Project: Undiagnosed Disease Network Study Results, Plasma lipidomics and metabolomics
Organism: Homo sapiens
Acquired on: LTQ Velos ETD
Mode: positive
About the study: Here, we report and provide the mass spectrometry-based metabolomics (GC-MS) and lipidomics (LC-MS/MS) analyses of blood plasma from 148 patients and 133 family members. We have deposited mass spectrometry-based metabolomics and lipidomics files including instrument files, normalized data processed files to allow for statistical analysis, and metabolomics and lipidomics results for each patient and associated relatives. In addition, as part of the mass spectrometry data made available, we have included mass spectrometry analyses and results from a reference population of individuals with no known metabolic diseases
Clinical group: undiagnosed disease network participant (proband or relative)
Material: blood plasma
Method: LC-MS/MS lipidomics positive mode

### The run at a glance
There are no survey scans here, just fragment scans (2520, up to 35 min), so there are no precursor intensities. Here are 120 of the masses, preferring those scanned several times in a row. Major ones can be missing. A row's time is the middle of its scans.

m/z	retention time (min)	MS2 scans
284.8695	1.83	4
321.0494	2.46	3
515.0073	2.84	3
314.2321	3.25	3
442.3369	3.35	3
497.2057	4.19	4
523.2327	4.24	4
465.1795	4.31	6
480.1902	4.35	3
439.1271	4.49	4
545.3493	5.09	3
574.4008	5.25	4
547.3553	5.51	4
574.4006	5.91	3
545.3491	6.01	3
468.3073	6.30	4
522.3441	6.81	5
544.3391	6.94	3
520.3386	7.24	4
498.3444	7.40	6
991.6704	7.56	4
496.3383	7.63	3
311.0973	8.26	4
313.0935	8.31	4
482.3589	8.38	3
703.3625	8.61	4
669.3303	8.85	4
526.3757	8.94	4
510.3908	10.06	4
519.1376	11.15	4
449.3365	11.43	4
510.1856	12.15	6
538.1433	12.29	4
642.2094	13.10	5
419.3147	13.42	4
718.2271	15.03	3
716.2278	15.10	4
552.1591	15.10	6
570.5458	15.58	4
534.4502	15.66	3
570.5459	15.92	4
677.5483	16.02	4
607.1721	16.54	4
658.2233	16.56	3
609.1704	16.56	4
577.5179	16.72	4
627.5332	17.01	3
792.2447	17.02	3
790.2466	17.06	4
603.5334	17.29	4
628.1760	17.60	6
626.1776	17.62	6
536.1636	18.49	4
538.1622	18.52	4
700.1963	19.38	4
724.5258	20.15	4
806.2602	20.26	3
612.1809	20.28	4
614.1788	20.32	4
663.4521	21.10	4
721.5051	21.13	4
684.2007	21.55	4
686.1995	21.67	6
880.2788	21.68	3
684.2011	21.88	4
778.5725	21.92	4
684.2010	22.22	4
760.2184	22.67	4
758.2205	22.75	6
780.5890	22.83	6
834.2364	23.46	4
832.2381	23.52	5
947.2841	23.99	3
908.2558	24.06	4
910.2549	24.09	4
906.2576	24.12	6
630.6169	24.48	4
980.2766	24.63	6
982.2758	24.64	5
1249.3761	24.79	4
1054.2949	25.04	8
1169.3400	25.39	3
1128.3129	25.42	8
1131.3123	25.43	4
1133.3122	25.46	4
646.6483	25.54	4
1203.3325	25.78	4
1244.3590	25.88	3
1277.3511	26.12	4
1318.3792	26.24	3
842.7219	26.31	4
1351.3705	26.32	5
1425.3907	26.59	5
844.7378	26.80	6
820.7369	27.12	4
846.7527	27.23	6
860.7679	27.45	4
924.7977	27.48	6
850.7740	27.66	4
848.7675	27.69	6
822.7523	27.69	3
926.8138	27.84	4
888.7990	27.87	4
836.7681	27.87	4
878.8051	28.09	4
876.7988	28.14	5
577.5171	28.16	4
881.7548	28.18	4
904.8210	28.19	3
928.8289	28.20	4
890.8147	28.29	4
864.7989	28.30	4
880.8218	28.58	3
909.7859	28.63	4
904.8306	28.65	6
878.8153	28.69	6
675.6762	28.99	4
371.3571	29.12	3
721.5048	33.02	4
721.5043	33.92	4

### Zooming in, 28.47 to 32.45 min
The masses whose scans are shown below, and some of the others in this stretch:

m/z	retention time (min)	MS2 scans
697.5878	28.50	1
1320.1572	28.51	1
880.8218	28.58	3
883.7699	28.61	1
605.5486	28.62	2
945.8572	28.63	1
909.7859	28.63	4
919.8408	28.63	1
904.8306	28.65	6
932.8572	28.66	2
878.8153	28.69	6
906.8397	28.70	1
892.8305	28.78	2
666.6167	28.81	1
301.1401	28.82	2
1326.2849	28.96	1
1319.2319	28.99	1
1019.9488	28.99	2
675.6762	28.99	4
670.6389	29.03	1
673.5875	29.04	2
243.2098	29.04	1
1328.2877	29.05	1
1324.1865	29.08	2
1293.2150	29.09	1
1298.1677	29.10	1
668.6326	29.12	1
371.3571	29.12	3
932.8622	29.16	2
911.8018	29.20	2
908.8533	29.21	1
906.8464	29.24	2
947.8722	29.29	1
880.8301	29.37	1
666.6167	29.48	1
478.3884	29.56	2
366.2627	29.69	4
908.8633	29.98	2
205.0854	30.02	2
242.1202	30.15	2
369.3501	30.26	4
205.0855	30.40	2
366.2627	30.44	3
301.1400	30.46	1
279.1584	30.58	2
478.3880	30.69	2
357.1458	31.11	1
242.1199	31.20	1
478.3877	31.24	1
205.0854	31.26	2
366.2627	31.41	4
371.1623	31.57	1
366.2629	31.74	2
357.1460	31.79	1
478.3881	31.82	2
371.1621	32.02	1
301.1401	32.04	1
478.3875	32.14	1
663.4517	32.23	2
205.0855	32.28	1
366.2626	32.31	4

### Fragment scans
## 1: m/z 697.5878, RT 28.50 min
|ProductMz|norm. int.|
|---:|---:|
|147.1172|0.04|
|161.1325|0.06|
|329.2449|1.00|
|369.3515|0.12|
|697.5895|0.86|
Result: Likely formula C47H78O2 ([M+Na]+, ion C47H78NaO2+). Class: Steroids and steroid derivatives.
Fragment ions:
697.5895 = precursor
369.3515 = C27H45+
329.2449 = C20H34NaO2+
161.1325 = C12H17+
147.1172 = C11H15+

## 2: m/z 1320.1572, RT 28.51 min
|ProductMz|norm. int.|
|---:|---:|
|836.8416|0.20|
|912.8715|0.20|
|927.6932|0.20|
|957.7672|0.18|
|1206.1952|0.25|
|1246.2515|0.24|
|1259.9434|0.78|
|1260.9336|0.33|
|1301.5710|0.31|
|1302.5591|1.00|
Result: Tentative composition C90H152NaO4+. This ion alone may not settle the call.

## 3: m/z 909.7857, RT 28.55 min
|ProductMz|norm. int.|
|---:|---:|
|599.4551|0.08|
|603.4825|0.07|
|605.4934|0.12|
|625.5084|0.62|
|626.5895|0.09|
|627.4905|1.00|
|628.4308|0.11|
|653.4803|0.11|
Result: Ion formula C57H106NaO6+; adduct and structure open. A better scan would help confirm this.

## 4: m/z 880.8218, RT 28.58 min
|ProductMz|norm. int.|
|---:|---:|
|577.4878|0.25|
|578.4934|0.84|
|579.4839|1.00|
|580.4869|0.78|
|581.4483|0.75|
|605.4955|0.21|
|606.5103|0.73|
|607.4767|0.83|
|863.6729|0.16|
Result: Tentative composition C55H108NO6+. What was isolated is the M+2 isotope of that ion.

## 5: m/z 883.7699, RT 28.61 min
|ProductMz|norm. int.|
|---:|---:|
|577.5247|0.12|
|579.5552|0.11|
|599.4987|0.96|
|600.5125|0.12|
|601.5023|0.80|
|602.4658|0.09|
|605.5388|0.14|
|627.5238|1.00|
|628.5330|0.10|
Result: Tentative composition C55H104NaO6+. A better scan would help confirm this.

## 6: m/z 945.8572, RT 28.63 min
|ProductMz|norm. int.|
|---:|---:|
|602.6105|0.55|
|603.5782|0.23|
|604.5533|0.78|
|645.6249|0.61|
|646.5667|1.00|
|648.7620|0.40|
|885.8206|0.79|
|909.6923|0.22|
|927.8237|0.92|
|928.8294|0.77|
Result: Tentative composition C59H113N2O6+. This ion alone may not settle the call.

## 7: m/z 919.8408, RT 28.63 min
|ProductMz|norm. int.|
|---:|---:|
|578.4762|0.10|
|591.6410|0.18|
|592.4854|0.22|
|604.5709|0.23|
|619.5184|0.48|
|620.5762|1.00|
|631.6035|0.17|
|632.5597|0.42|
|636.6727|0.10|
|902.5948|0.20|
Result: Ion formula C57H111N2O6+; adduct and structure open. This ion alone may not settle the call.

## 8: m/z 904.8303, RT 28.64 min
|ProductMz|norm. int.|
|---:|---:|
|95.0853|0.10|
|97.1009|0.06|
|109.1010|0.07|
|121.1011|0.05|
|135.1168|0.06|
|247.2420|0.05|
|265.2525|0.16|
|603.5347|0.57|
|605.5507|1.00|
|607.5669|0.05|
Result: triacylglycerol; TG 54:2; C57H106O6; [M+NH4]+.
Fragment ions:
607.5669 = C39H75O4+
605.5507 = C39H73O4+
603.5347 = C39H71O4+
265.2525 = C18H33O+
247.2420 = C18H31+
135.1168 = C10H15+
121.1011 = C9H13+
109.1010 = C8H13+
97.1009 = C7H13+
95.0853 = C7H11+

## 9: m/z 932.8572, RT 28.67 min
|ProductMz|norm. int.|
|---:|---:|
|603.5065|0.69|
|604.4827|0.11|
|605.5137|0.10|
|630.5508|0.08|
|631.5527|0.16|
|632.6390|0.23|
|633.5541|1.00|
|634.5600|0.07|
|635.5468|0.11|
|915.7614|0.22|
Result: Tentative composition C59H114NO6+. Much of the strong signal is not assigned to this ion.

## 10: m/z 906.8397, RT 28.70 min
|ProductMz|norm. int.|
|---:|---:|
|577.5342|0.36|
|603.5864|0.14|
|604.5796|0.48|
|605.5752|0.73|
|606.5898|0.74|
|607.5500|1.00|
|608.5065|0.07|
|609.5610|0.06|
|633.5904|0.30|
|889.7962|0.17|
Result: Tentative composition C57H110NO6+. What was isolated is the M+2 isotope of that ion.

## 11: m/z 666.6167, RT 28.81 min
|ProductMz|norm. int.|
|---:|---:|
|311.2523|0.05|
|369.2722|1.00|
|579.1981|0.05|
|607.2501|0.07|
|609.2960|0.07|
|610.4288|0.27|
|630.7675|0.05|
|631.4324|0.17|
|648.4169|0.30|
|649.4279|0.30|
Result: Tentative composition C45H80NO2+. A better scan would help confirm this. Much of the strong signal is not assigned to this ion.

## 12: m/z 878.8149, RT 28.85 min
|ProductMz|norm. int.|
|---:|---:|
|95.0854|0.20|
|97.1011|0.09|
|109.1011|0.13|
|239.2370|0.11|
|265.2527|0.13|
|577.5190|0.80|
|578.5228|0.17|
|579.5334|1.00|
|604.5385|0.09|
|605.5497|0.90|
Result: [M+NH4]+ of TG 52:1, C55H104O6 (rule-based lipid annotation). Sum composition; the individual chains are not resolved.
Fragment ions:
605.5497 = C39H73O4+
579.5334 = C37H71O4+
577.5190 = C37H69O4+
265.2527 = C18H33O+
239.2370 = C16H31O+
109.1011 = C8H13+
97.1011 = C7H13+
95.0854 = C7H11+

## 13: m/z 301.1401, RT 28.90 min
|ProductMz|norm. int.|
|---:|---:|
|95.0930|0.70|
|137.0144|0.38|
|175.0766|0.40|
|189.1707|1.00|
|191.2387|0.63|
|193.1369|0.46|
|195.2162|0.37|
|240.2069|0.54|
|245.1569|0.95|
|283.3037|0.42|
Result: Tentative composition C16H22NaO4+. A better scan would help confirm this.

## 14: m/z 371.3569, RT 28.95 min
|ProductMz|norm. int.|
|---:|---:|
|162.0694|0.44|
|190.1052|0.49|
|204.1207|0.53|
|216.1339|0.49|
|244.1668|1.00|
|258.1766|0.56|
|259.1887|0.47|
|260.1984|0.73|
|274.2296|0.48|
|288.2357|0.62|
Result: Tentative composition C27H45+. What was isolated is the M+2 isotope of that ion.

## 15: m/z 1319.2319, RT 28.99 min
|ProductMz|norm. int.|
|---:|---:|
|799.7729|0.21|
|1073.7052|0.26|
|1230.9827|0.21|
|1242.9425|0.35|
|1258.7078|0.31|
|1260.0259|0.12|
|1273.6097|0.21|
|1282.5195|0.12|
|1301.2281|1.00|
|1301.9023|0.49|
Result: Ion formula C90H160NO4+; adduct and structure open. This ion alone may not settle the call.

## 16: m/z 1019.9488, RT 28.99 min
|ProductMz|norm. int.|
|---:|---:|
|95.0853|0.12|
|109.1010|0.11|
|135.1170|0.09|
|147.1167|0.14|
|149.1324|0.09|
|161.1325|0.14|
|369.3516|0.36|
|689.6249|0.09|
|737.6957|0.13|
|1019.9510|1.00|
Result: Likely formula C72H122O2 ([M+H]+, ion C72H123O2+). A better scan would help confirm this.
Fragment ions:
1019.9510 = precursor
737.6957 = C54H89+
689.6249 = C48H81O2+
369.3516 = C27H45+
161.1325 = C12H17+
149.1324 = C11H17+
147.1167 = C11H15+
135.1170 = C10H15+
109.1010 = C8H13+
95.0853 = C7H11+
Candidates for C72H122O2 [M+H]+, with the chance of each:
CC(C)CCCC(C)C1CCC2C3CC=C4CC(CCCCCCCCC=CCCCCCCCC(=O)OC5CCC6(C)C(=CCC7C6CCC6(C)C(C(C)CCCC(C)C)CCC76)C5)CCC4(C)C3CCC12C (25%)
something else (75%)

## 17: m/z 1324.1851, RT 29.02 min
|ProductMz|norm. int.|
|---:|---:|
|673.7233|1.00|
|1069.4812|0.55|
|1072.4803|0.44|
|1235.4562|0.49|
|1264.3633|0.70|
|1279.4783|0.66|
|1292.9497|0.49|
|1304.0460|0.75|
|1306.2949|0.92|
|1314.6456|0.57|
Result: Tentative composition C90H156NaO4+. This ion alone may not settle the call.

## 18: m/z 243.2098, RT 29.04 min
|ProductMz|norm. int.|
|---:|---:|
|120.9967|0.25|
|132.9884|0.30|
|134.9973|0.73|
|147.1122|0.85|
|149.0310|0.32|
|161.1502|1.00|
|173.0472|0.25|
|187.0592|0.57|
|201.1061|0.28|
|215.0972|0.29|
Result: Ion formula C18H27+; adduct and structure open. A better scan would help confirm this. Much of the strong signal is not assigned to this ion.

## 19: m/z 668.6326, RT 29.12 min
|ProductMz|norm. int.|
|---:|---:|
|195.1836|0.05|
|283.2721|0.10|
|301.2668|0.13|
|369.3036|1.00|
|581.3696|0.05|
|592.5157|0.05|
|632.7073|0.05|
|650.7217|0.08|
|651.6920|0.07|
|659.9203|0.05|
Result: Tentative composition C45H82NO2+. A better scan would help confirm this.
Fragment ions:
369.3036 = C25H39NO+•

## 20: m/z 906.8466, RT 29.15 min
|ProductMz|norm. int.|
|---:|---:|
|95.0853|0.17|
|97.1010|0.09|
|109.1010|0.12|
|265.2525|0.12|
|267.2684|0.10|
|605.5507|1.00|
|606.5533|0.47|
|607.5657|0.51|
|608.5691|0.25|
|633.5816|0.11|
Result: Level 3: TG 54:1 | C57H108O6 | [M+NH4]+. Sum composition; the individual chains are not resolved.
Fragment ions:
633.5816 = C41H77O4+
607.5657 = C39H75O4+
605.5507 = C39H73O4+
267.2684 = C18H35O+
265.2525 = C18H33O+
109.1010 = C8H13+
97.1010 = C7H13+
95.0853 = C7H11+

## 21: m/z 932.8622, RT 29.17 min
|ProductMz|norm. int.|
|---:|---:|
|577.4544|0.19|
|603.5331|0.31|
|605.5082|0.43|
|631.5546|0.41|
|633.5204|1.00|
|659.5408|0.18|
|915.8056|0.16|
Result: Ion formula C59H114NO6+; adduct and structure open. Much of the strong signal is not assigned to this ion.

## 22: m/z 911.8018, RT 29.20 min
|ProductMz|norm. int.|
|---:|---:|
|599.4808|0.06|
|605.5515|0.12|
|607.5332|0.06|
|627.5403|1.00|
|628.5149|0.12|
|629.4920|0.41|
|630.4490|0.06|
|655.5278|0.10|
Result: Comes out with scan 20, and the two masses fit one molecule, C57H108O6, as [M+NH4]+ there and [M+Na]+ here. That would make the ion C57H108NaO6+.

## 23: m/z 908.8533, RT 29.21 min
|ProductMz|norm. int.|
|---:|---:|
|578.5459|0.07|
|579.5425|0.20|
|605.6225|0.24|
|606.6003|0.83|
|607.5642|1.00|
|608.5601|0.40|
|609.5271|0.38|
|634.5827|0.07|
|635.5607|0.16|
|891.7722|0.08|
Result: Tentative composition C57H112NO6+. What was isolated is the M+2 isotope of that ion.

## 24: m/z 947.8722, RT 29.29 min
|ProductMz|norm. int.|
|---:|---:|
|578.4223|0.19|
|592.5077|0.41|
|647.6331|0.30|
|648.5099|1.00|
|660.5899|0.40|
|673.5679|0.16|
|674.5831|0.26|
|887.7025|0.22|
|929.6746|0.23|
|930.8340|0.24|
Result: Tentative composition C59H115N2O6+. This ion alone may not settle the call.

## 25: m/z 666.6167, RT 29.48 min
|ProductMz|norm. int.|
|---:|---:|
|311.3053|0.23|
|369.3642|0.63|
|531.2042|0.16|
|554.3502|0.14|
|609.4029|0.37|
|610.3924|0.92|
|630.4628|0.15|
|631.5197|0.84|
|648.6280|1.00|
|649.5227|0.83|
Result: Tentative composition C45H80NO2+. A better scan would help confirm this. Much of the strong signal is not assigned to this ion.

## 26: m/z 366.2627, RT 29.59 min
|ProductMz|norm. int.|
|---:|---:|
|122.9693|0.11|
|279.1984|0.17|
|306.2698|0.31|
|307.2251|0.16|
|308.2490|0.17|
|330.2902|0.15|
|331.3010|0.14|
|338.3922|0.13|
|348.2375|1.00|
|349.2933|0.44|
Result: Tentative composition C21H36NO4+. Much of the strong signal is not assigned to this ion.

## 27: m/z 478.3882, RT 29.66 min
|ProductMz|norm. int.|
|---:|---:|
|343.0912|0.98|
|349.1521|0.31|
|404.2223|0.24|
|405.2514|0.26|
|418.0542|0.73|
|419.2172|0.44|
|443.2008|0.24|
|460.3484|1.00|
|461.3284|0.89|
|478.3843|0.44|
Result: Tentative composition C29H52NO4+. A better scan would help confirm this. Much of the strong signal is not assigned to this ion.

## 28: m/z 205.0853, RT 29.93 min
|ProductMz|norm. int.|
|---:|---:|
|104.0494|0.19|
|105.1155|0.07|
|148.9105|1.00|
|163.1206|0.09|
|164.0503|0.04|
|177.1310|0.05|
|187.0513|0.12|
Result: Ion formula C12H13O3+; adduct and structure open. A better scan would help confirm this. Much of the strong signal is not assigned to this ion.

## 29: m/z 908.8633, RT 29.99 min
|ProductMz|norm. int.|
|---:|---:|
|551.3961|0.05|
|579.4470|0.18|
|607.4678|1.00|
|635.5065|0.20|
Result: Ion formula C57H114NO6+; adduct and structure open. A better scan would help confirm this. Much of the strong signal is not assigned to this ion.

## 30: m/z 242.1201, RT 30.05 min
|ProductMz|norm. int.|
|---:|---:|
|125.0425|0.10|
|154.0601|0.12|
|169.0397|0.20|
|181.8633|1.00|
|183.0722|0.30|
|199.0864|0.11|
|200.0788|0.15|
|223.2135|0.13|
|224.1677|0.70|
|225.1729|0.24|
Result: Tentative composition C12H20NO2S+. A better scan would help confirm this. Much of the strong signal is not assigned to this ion.

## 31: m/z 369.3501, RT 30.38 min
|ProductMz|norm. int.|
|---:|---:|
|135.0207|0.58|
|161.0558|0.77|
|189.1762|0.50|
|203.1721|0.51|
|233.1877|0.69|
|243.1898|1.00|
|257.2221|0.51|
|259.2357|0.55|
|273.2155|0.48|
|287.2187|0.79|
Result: Ion formula C27H45+; adduct and structure open. A better scan would help confirm this. Much of the strong signal is not assigned to this ion.

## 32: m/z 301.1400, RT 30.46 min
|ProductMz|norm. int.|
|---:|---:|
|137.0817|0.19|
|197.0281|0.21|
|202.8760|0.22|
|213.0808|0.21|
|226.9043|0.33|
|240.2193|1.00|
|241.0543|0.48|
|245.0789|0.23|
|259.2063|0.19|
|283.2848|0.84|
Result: Tentative composition C16H22NaO4+. A better scan would help confirm this.

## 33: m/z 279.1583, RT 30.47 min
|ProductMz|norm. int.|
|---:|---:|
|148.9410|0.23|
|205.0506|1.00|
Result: Tentative composition C16H23O4+. Much of the strong signal is not assigned to this ion.

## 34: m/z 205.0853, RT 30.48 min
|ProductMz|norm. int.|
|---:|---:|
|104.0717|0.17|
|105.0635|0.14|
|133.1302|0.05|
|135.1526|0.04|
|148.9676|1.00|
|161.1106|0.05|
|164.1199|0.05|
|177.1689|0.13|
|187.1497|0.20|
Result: Tentative composition C12H13O3+. A better scan would help confirm this. Much of the strong signal is not assigned to this ion.

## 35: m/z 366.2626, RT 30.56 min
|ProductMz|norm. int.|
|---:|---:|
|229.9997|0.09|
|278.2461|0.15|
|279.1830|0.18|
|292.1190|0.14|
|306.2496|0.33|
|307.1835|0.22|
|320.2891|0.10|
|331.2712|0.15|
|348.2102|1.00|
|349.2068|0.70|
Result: Tentative composition C21H36NO4+. A better scan would help confirm this. Much of the strong signal is not assigned to this ion.

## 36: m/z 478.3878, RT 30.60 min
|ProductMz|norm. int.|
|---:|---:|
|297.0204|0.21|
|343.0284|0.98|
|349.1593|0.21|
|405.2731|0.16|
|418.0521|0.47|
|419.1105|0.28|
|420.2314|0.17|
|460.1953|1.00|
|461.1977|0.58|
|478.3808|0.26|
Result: Tentative composition C29H52NO4+. A better scan would help confirm this. Much of the strong signal is not assigned to this ion.

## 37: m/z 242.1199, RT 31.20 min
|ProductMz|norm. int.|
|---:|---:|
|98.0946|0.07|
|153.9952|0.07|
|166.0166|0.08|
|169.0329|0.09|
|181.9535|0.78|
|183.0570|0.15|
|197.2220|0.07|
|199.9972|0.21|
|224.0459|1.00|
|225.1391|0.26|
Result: Tentative composition C12H20NO2S+. A better scan would help confirm this. Much of the strong signal is not assigned to this ion.

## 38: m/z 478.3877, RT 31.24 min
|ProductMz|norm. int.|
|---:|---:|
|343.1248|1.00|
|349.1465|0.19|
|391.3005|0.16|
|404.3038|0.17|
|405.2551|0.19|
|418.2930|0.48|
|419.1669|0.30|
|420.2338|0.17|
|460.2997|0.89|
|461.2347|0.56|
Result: Tentative composition C29H52NO4+. A better scan would help confirm this. Much of the strong signal is not assigned to this ion.

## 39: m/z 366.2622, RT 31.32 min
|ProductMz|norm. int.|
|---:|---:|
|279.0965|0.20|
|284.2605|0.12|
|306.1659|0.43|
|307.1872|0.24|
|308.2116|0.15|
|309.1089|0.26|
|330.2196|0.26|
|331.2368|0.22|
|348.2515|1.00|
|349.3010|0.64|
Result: Ion formula C21H36NO4+; adduct and structure open. A better scan would help confirm this. Much of the strong signal is not assigned to this ion.

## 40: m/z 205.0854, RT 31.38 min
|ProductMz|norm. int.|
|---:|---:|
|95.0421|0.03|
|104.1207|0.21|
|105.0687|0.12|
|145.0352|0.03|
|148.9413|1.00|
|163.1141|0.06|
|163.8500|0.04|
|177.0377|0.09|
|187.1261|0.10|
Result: Tentative composition C12H13O3+. A better scan would help confirm this. Much of the strong signal is not assigned to this ion.

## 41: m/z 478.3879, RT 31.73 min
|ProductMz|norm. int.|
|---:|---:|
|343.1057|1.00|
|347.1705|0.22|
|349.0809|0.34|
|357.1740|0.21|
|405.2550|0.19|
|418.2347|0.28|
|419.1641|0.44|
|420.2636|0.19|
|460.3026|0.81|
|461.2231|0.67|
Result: Tentative composition C29H52NO4+. Much of the strong signal is not assigned to this ion.

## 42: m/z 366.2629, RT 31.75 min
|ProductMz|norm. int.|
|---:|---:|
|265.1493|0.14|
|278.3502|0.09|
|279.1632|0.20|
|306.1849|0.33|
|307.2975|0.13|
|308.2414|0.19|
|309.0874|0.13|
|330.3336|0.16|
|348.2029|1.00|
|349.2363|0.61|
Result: Tentative composition C21H36NO4+. Much of the strong signal is not assigned to this ion.

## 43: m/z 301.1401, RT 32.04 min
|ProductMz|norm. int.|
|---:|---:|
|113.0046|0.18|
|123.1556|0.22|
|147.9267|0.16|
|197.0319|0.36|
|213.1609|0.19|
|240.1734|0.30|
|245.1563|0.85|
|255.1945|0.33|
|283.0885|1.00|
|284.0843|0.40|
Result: Tentative composition C16H22NaO4+. A better scan would help confirm this.

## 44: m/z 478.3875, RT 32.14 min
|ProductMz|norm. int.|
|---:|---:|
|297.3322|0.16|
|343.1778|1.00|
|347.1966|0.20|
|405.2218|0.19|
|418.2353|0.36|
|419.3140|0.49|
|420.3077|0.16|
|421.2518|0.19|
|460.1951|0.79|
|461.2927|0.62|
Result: Tentative composition C29H52NO4+. Much of the strong signal is not assigned to this ion.

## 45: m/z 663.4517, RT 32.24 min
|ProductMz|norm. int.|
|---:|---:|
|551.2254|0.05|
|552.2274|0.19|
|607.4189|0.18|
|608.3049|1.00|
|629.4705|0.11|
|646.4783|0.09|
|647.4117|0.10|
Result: Ion formula C42H64O4P+; adduct and structure open. A better scan would help confirm this. Much of the strong signal is not assigned to this ion.

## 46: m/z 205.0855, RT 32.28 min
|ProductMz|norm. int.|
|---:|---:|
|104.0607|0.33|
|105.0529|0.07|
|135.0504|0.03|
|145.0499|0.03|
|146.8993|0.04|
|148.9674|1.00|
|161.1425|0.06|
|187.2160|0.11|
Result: Reads as inorganic or metal-containing ion. A better scan would help confirm this.

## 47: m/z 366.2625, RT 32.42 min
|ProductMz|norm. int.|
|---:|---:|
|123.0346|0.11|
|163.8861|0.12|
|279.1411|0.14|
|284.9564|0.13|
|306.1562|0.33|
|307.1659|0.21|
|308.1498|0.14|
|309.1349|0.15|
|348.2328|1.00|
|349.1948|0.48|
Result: Tentative composition C21H36NO4+. A better scan would help confirm this. Much of the strong signal is not assigned to this ion.

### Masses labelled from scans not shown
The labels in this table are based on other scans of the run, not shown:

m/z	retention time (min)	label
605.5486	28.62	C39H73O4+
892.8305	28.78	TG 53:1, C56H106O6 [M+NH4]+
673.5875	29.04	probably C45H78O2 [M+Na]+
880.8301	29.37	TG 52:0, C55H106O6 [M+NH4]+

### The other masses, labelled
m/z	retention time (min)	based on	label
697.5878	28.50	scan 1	probably C47H78O2 [M+Na]+
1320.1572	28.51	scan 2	tentatively C90H152NaO4+
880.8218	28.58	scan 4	perhaps an isotope peak of C55H108NO6+
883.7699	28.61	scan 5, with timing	probably [M+Na]+ of the molecule that gives 878.8153 (TG 52:1)
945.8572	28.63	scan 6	tentatively C59H113N2O6+
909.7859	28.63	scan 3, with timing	probably [M+Na]+ of the molecule that gives 904.8306 (TG 54:2)
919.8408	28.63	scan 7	probably C57H111N2O6+
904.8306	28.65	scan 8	TG 54:2, C57H106O6 [M+NH4]+
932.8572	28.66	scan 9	tentatively C59H114NO6+ (the spectrum may be mixed)
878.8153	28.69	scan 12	TG 52:1, C55H104O6 [M+NH4]+
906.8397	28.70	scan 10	perhaps an isotope peak of C57H110NO6+
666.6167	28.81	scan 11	tentatively C45H80NO2+ (the spectrum may be mixed)
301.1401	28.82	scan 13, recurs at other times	tentatively C16H22NaO4+ (perhaps background, or a peak's tail)
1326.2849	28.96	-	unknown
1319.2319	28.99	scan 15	probably C90H160NO4+
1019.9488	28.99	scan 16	probably C72H122O2 [M+H]+
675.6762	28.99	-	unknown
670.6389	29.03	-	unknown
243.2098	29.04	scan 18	probably C18H27+ (the spectrum may be mixed)
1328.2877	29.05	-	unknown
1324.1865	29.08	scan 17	tentatively C90H156NaO4+
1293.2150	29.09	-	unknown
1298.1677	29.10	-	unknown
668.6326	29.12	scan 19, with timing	probably [M+NH4]+ of the molecule that gives 673.5875 (C45H78O2)
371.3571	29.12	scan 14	perhaps an isotope peak of C27H45+
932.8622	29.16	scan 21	probably C59H114NO6+ (the spectrum may be mixed)
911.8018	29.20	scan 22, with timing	probably [M+Na]+ of the molecule that gives 906.8464 (TG 54:1)
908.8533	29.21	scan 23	perhaps an isotope peak of C57H112NO6+
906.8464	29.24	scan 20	TG 54:1, C57H108O6 [M+NH4]+
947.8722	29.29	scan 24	tentatively C59H115N2O6+
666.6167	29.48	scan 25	tentatively C45H80NO2+ (the spectrum may be mixed)
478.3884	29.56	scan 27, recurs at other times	tentatively C29H52NO4+ (the spectrum may be mixed) (perhaps background, or a peak's tail)
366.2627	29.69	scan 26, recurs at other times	tentatively C21H36NO4+ (the spectrum may be mixed) (perhaps background, or a peak's tail)
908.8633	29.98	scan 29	probably C57H114NO6+ (the spectrum may be mixed)
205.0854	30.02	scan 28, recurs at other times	probably C12H13O3+ (the spectrum may be mixed) (perhaps background, or a peak's tail)
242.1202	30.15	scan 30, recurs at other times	tentatively C12H20NO2S+ (the spectrum may be mixed) (perhaps background, or a peak's tail)
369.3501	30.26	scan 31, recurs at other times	probably C27H45+ (the spectrum may be mixed) (perhaps background, or a peak's tail)
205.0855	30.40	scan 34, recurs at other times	tentatively C12H13O3+ (the spectrum may be mixed) (perhaps background, or a peak's tail)
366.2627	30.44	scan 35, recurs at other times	tentatively C21H36NO4+ (the spectrum may be mixed) (perhaps background, or a peak's tail)
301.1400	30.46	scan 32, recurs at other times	tentatively C16H22NaO4+ (perhaps background, or a peak's tail)
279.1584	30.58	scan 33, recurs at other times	tentatively C16H23O4+ (the spectrum may be mixed) (perhaps background, or a peak's tail)
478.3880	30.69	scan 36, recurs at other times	tentatively C29H52NO4+ (the spectrum may be mixed) (perhaps background, or a peak's tail)
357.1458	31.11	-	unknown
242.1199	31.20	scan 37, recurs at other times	tentatively C12H20NO2S+ (the spectrum may be mixed) (perhaps background, or a peak's tail)
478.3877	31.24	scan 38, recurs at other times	tentatively C29H52NO4+ (the spectrum may be mixed) (perhaps background, or a peak's tail)
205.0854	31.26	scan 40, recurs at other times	tentatively C12H13O3+ (the spectrum may be mixed) (perhaps background, or a peak's tail)
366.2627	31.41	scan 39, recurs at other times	probably C21H36NO4+ (the spectrum may be mixed) (perhaps background, or a peak's tail)
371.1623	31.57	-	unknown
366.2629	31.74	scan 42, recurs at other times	tentatively C21H36NO4+ (the spectrum may be mixed) (perhaps background, or a peak's tail)
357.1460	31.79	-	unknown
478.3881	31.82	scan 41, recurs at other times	tentatively C29H52NO4+ (the spectrum may be mixed) (perhaps background, or a peak's tail)
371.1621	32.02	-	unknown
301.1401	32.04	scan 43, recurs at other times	tentatively C16H22NaO4+ (perhaps background, or a peak's tail)
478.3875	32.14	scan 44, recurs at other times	tentatively C29H52NO4+ (the spectrum may be mixed) (perhaps background, or a peak's tail)
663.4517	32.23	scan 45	probably C42H64O4P+ (the spectrum may be mixed)
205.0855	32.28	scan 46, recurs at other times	probably an inorganic or metal-containing ion (perhaps background, or a peak's tail)
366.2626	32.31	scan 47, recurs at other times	tentatively C21H36NO4+ (the spectrum may be mixed) (perhaps background, or a peak's tail)

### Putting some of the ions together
- At 28.65 min, 2 masses probably come from one molecule, TG 54:2 (C57H106O6): 904.8306 [M+NH4]+ and 909.7859 [M+Na]+.
- At 28.69 min, 2 masses probably come from one molecule, TG 52:1 (C55H104O6): 878.8153 [M+NH4]+ and 883.7699 [M+Na]+.
- At 29.04 min, 2 masses probably come from one molecule, C45H78O2: 673.5875 [M+Na]+ and 668.6326 [M+NH4]+.
- At 29.24 min, 2 masses probably come from one molecule, TG 54:1 (C57H108O6): 906.8464 [M+NH4]+ and 911.8018 [M+Na]+.